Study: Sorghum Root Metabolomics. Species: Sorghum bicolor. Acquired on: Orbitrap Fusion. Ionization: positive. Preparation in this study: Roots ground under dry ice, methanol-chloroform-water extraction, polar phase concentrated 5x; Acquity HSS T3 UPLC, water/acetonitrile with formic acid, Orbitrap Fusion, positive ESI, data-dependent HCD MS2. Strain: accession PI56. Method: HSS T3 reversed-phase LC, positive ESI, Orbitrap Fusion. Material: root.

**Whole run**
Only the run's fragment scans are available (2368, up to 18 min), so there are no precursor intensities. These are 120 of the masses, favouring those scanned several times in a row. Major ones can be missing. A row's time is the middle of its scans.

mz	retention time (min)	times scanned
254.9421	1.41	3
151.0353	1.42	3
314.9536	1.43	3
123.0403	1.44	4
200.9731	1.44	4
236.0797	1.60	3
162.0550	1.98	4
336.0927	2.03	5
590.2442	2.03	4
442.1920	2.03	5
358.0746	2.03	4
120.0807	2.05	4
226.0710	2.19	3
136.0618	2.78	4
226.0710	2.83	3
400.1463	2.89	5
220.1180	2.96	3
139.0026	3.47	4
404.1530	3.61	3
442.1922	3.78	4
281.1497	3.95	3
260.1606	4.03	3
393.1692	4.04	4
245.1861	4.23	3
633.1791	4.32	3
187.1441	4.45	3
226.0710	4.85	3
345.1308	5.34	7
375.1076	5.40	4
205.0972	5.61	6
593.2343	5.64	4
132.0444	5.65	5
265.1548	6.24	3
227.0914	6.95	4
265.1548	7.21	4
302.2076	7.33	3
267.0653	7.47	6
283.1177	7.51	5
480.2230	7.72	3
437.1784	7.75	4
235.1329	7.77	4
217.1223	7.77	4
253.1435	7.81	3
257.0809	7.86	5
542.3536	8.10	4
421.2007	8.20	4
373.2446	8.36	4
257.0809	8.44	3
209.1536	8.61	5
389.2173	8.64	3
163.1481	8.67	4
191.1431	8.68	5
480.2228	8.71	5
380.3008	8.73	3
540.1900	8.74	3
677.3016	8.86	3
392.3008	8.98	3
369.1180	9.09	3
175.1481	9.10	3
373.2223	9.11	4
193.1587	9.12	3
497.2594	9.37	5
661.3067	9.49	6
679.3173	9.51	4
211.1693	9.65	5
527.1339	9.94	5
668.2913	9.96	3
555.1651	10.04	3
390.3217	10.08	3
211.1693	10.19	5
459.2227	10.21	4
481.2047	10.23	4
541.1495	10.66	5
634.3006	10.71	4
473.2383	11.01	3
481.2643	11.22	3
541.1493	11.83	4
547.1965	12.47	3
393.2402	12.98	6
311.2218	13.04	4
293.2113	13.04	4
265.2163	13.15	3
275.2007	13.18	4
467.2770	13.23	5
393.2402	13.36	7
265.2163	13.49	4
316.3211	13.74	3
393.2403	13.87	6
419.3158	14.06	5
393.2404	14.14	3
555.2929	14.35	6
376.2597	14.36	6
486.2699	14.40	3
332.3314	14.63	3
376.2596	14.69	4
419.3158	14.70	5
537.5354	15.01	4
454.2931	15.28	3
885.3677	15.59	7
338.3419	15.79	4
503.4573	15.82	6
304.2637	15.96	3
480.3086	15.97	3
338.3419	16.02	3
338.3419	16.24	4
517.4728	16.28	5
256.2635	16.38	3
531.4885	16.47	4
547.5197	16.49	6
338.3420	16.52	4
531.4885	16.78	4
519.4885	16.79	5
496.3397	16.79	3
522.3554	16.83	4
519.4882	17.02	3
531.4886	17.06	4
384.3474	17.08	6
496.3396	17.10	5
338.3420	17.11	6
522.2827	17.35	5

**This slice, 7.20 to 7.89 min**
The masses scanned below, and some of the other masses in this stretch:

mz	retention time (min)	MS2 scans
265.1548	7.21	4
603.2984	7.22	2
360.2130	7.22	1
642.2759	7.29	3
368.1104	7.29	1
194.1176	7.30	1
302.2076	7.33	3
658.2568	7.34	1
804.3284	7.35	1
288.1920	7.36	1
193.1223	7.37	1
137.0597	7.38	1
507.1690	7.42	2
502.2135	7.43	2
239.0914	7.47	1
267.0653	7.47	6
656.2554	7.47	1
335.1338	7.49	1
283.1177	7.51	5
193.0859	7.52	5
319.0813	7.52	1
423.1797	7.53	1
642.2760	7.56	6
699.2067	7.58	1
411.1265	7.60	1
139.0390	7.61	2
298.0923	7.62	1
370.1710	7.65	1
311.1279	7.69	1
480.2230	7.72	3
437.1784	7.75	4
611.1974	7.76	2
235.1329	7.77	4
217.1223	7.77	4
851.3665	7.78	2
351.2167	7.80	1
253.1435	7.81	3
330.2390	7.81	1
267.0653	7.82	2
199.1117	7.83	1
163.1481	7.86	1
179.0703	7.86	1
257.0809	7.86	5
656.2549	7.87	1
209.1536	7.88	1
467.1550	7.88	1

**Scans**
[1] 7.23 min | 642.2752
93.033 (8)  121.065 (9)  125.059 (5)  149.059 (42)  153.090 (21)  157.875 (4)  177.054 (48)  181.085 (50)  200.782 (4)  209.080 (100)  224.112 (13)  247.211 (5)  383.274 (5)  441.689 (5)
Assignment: Likely formula C30H40O14 ([M+NH4]+, ion C30H44NO14+). Estimated probability 0.90.

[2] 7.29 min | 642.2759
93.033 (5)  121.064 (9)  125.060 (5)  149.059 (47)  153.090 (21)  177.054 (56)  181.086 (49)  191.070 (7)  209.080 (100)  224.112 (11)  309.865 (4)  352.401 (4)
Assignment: Likely formula C30H40O14 ([M+NH4]+, ion C30H44NO14+). Estimated probability 0.90.

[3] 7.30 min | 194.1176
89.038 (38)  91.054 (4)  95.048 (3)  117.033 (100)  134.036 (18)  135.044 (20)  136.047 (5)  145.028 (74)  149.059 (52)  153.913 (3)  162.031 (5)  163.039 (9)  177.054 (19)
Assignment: The ion is C11H16NO2+. Estimated probability 0.99.

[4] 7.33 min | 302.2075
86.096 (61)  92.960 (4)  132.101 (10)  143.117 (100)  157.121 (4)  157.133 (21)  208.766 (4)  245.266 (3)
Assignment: Likely formula C14H27N3O4 ([M+H]+, ion C14H28N3O4+). Estimated probability 0.95.
Possible structures for C14H27N3O4 [M+H]+ (probability): Ala-Val-Leu, CC(C)CC(NC(=O)C(NC(=O)C(C)N)C(C)C)C(=O)O: 0.09; Ala-Val-Ile, CCC(C)C(NC(=O)C(NC(=O)C(C)N)C(C)C)C(=O)O: 0.06; none of these: 0.85

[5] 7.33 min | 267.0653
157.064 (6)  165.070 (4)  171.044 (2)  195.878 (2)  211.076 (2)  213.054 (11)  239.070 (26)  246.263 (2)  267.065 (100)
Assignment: The ion is C16H11O4+. Estimated probability 1.00.

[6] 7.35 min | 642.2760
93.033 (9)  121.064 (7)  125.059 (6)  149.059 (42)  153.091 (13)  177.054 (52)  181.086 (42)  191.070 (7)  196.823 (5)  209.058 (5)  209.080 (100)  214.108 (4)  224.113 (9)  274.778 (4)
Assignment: Likely formula C30H40O14 ([M+NH4]+, ion C30H44NO14+). Estimated probability 0.90.

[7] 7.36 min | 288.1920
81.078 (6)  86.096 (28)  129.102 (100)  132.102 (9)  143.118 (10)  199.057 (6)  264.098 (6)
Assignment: Likely formula C13H25N3O4 ([M+H]+, ion C13H26N3O4+). Estimated probability 0.94. Likely class: Carboxylic acids and derivatives.
Possible structures for C13H25N3O4 [M+H]+ (probability): Gly-Val-Leu, CC(C)CC(NC(=O)C(NC(=O)CN)C(C)C)C(=O)O: 0.32; Gly-Val-Ile, CCC(C)C(NC(=O)C(NC(=O)CN)C(C)C)C(=O)O: 0.07; none of these: 0.61

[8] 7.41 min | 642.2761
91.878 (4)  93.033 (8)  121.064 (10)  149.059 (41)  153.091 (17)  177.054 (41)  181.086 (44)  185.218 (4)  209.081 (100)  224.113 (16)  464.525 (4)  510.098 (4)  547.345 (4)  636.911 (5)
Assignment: Likely formula C30H40O14 ([M+NH4]+, ion C30H44NO14+). Estimated probability 0.89.

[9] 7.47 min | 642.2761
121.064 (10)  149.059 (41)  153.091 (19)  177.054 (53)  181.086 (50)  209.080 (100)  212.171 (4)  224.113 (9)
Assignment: Likely formula C30H40O14 ([M+NH4]+, ion C30H44NO14+). Estimated probability 0.90.

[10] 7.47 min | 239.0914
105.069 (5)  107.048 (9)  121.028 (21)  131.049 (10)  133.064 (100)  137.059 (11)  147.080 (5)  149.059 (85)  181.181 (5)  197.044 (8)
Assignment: Likely formula C12H14O5 ([M+H]+, ion C12H15O5+). Estimated probability 0.91.

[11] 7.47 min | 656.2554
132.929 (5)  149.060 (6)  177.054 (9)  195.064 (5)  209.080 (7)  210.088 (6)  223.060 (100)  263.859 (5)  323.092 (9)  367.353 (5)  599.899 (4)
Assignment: Ion formula probably C30H42NO15+. Estimated probability 0.57.

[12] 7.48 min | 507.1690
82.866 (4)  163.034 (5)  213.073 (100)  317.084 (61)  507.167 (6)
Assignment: Likely formula C19H32O14 ([M+Na]+, ion C19H32NaO14+). Estimated probability 0.89.

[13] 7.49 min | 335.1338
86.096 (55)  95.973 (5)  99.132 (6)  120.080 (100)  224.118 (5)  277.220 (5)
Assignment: Low-mass fragments fit 120.080 C8H10N+, 86.096 C5H12N+. Possible markers: 120.080 (phenylalanine immonium), 86.096 (leucine or isoleucine immonium).

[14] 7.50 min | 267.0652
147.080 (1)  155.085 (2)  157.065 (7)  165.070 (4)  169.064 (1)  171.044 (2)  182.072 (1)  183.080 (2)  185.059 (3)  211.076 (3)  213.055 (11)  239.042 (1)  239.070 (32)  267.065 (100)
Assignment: Mass differences fit CO to 239.070. Likely formula C16H10O4 ([M+H]+, ion C16H11O4+). Estimated probability 0.72.

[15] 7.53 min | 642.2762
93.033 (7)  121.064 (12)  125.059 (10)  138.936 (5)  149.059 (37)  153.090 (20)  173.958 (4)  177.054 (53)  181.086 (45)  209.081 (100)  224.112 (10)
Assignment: Likely formula C30H40O14 ([M+NH4]+, ion C30H44NO14+). Estimated probability 0.90.

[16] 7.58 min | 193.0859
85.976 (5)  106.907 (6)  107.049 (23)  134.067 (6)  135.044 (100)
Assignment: Likely formula C11H12O3 ([M+H]+, ion C11H13O3+). Estimated probability 0.90.
Possible structures for C11H12O3 [M+H]+ (probability): Piperonyl acetone, CC(=O)CCc1ccc2c(c1)OCO2: 0.36; Helional, CC(C=O)Cc1ccc2c(c1)OCO2: 0.07; none of these: 0.57

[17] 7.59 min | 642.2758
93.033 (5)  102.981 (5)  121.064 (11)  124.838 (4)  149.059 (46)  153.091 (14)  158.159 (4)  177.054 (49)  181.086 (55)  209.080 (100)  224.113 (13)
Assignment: Likely formula C30H40O14 ([M+NH4]+, ion C30H44NO14+). Estimated probability 0.90.

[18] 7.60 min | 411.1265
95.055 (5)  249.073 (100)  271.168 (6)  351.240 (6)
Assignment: Mass differences fit C6H10O5 to 249.073. Likely formula C17H24O10 ([M+Na]+, ion C17H24NaO10+). Estimated probability 0.77.
Possible structures for C17H24O10 [M+Na]+ (probability): Verbenalin, COC(=O)C1=COC(OC2OC(CO)C(O)C(O)C2O)C2C(C)CC(=O)C12: 0.34; Geniposide, COC(=O)C1=COC(OC2OC(CO)C(O)C(O)C2O)C2C(CO)=CCC12: 0.06; none of these: 0.60

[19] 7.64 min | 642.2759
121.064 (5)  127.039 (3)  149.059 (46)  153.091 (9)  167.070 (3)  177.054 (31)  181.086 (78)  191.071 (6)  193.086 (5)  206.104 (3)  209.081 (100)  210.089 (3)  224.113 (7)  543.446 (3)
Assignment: Likely formula C30H40O14 ([M+NH4]+, ion C30H44NO14+). Estimated probability 0.89.

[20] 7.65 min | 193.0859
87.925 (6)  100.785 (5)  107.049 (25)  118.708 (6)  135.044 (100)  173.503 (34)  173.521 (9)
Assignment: Likely formula C11H12O3 ([M+H]+, ion C11H13O3+). Estimated probability 0.92.
Possible structures for C11H12O3 [M+H]+ (probability): Piperonyl acetone, CC(=O)CCc1ccc2c(c1)OCO2: 0.37; Helional, CC(C=O)Cc1ccc2c(c1)OCO2: 0.06; none of these: 0.57

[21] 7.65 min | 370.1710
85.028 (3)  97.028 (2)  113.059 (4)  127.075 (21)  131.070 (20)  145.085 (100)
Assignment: Ion formula probably C14H28NO10+. Estimated probability 0.64.

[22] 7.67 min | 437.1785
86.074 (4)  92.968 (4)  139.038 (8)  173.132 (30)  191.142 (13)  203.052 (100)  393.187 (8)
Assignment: Likely formula C20H30O9 ([M+Na]+, ion C20H30NaO9+). Estimated probability 0.85.

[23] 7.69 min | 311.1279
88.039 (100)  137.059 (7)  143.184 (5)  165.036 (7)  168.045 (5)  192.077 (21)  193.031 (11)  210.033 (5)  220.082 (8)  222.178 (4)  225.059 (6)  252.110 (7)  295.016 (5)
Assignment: The ion is C19H19O4+. A better scan would help confirm this. Some main peaks are unassigned, so the spectrum may be mixed.

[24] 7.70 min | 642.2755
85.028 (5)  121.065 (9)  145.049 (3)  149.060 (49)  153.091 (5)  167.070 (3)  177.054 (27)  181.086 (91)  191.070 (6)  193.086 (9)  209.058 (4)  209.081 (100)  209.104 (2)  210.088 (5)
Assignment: Likely formula C30H40O14 ([M+NH4]+, ion C30H44NO14+). Estimated probability 0.89.

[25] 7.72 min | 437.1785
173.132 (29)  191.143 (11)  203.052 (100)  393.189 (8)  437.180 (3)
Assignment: Likely formula C20H30O9 ([M+Na]+, ion C20H30NaO9+). Estimated probability 0.85.

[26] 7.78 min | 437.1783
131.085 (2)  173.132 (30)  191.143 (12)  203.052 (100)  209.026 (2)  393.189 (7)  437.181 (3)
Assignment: Likely formula C20H30O9 ([M+Na]+, ion C20H30NaO9+). Estimated probability 0.85.

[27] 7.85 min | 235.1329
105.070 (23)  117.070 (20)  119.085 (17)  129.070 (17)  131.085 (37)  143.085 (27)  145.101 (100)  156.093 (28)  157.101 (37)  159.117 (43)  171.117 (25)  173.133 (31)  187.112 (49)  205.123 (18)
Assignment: Mass differences fit CH2O to 205.123, CH2O2 + H2O to 171.117. Likely formula C14H18O3 ([M+H]+, ion C14H19O3+). Estimated probability 0.76.
Possible structures for C14H18O3 [M+H]+ (probability): Pterosin G, Cc1cc2c(c(C)c1CCO)C(=O)C(CO)C2: 0.10; CC1=CC2CC(C)(C)C(O)C2C2=C1COC2=O: 0.04; none of these: 0.86

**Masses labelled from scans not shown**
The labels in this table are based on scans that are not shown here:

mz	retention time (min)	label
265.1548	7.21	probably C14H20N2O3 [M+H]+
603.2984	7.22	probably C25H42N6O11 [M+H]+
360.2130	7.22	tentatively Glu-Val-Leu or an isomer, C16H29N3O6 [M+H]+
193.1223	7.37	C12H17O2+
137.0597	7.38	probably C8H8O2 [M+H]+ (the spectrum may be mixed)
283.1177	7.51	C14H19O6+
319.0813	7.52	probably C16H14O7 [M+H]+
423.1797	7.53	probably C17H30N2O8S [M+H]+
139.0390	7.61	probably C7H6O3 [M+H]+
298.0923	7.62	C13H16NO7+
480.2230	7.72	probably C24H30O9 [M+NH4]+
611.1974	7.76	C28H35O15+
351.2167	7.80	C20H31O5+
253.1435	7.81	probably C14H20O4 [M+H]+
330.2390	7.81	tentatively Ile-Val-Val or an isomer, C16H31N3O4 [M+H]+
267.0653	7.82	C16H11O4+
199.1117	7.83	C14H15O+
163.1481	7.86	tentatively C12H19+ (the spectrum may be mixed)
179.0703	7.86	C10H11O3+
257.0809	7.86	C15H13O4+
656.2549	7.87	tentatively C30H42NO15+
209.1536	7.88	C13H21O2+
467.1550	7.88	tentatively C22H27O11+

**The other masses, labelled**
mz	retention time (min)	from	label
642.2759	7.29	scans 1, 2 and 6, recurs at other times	probably C30H40O14 [M+NH4]+ (perhaps background, or a peak's tail)
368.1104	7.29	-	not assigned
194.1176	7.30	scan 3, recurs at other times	C11H16NO2+ (perhaps background, or a peak's tail)
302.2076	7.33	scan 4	probably C14H27N3O4 [M+H]+
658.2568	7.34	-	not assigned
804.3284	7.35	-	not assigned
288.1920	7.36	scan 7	probably C13H25N3O4 [M+H]+
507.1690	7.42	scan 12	probably C19H32O14 [M+Na]+
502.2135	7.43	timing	probably [M+NH4]+ of the molecule that gives 507.1690 (C19H32O14)
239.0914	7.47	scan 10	probably C12H14O5 [M+H]+
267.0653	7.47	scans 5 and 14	probably C16H10O4 [M+H]+
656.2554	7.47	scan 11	tentatively C30H42NO15+
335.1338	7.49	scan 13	not assigned
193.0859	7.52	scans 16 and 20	probably C11H12O3 [M+H]+
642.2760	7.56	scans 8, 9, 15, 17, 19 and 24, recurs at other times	probably C30H40O14 [M+NH4]+ (perhaps background, or a peak's tail)
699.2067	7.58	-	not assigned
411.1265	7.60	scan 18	probably C17H24O10 [M+Na]+
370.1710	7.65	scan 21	tentatively C14H28NO10+
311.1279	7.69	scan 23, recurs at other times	probably C19H19O4+ (the spectrum may be mixed) (perhaps background, or a peak's tail)
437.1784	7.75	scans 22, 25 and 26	probably C20H30O9 [M+Na]+
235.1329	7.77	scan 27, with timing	probably [M+H-H2O]+ of the molecule that gives 253.1435 (C14H20O4)
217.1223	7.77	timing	probably [M+H-2H2O]+ of the molecule that gives 253.1435 (C14H20O4)
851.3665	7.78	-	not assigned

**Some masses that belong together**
- At 7.42 min, 2 masses probably come from one molecule, C19H32O14: 507.1690 [M+Na]+ and 502.2135 [M+NH4]+.
- At 7.81 min, 3 masses probably come from one molecule, C14H20O4: 253.1435 [M+H]+, 235.1329 [M+H-H2O]+ and 217.1223 [M+H-2H2O]+.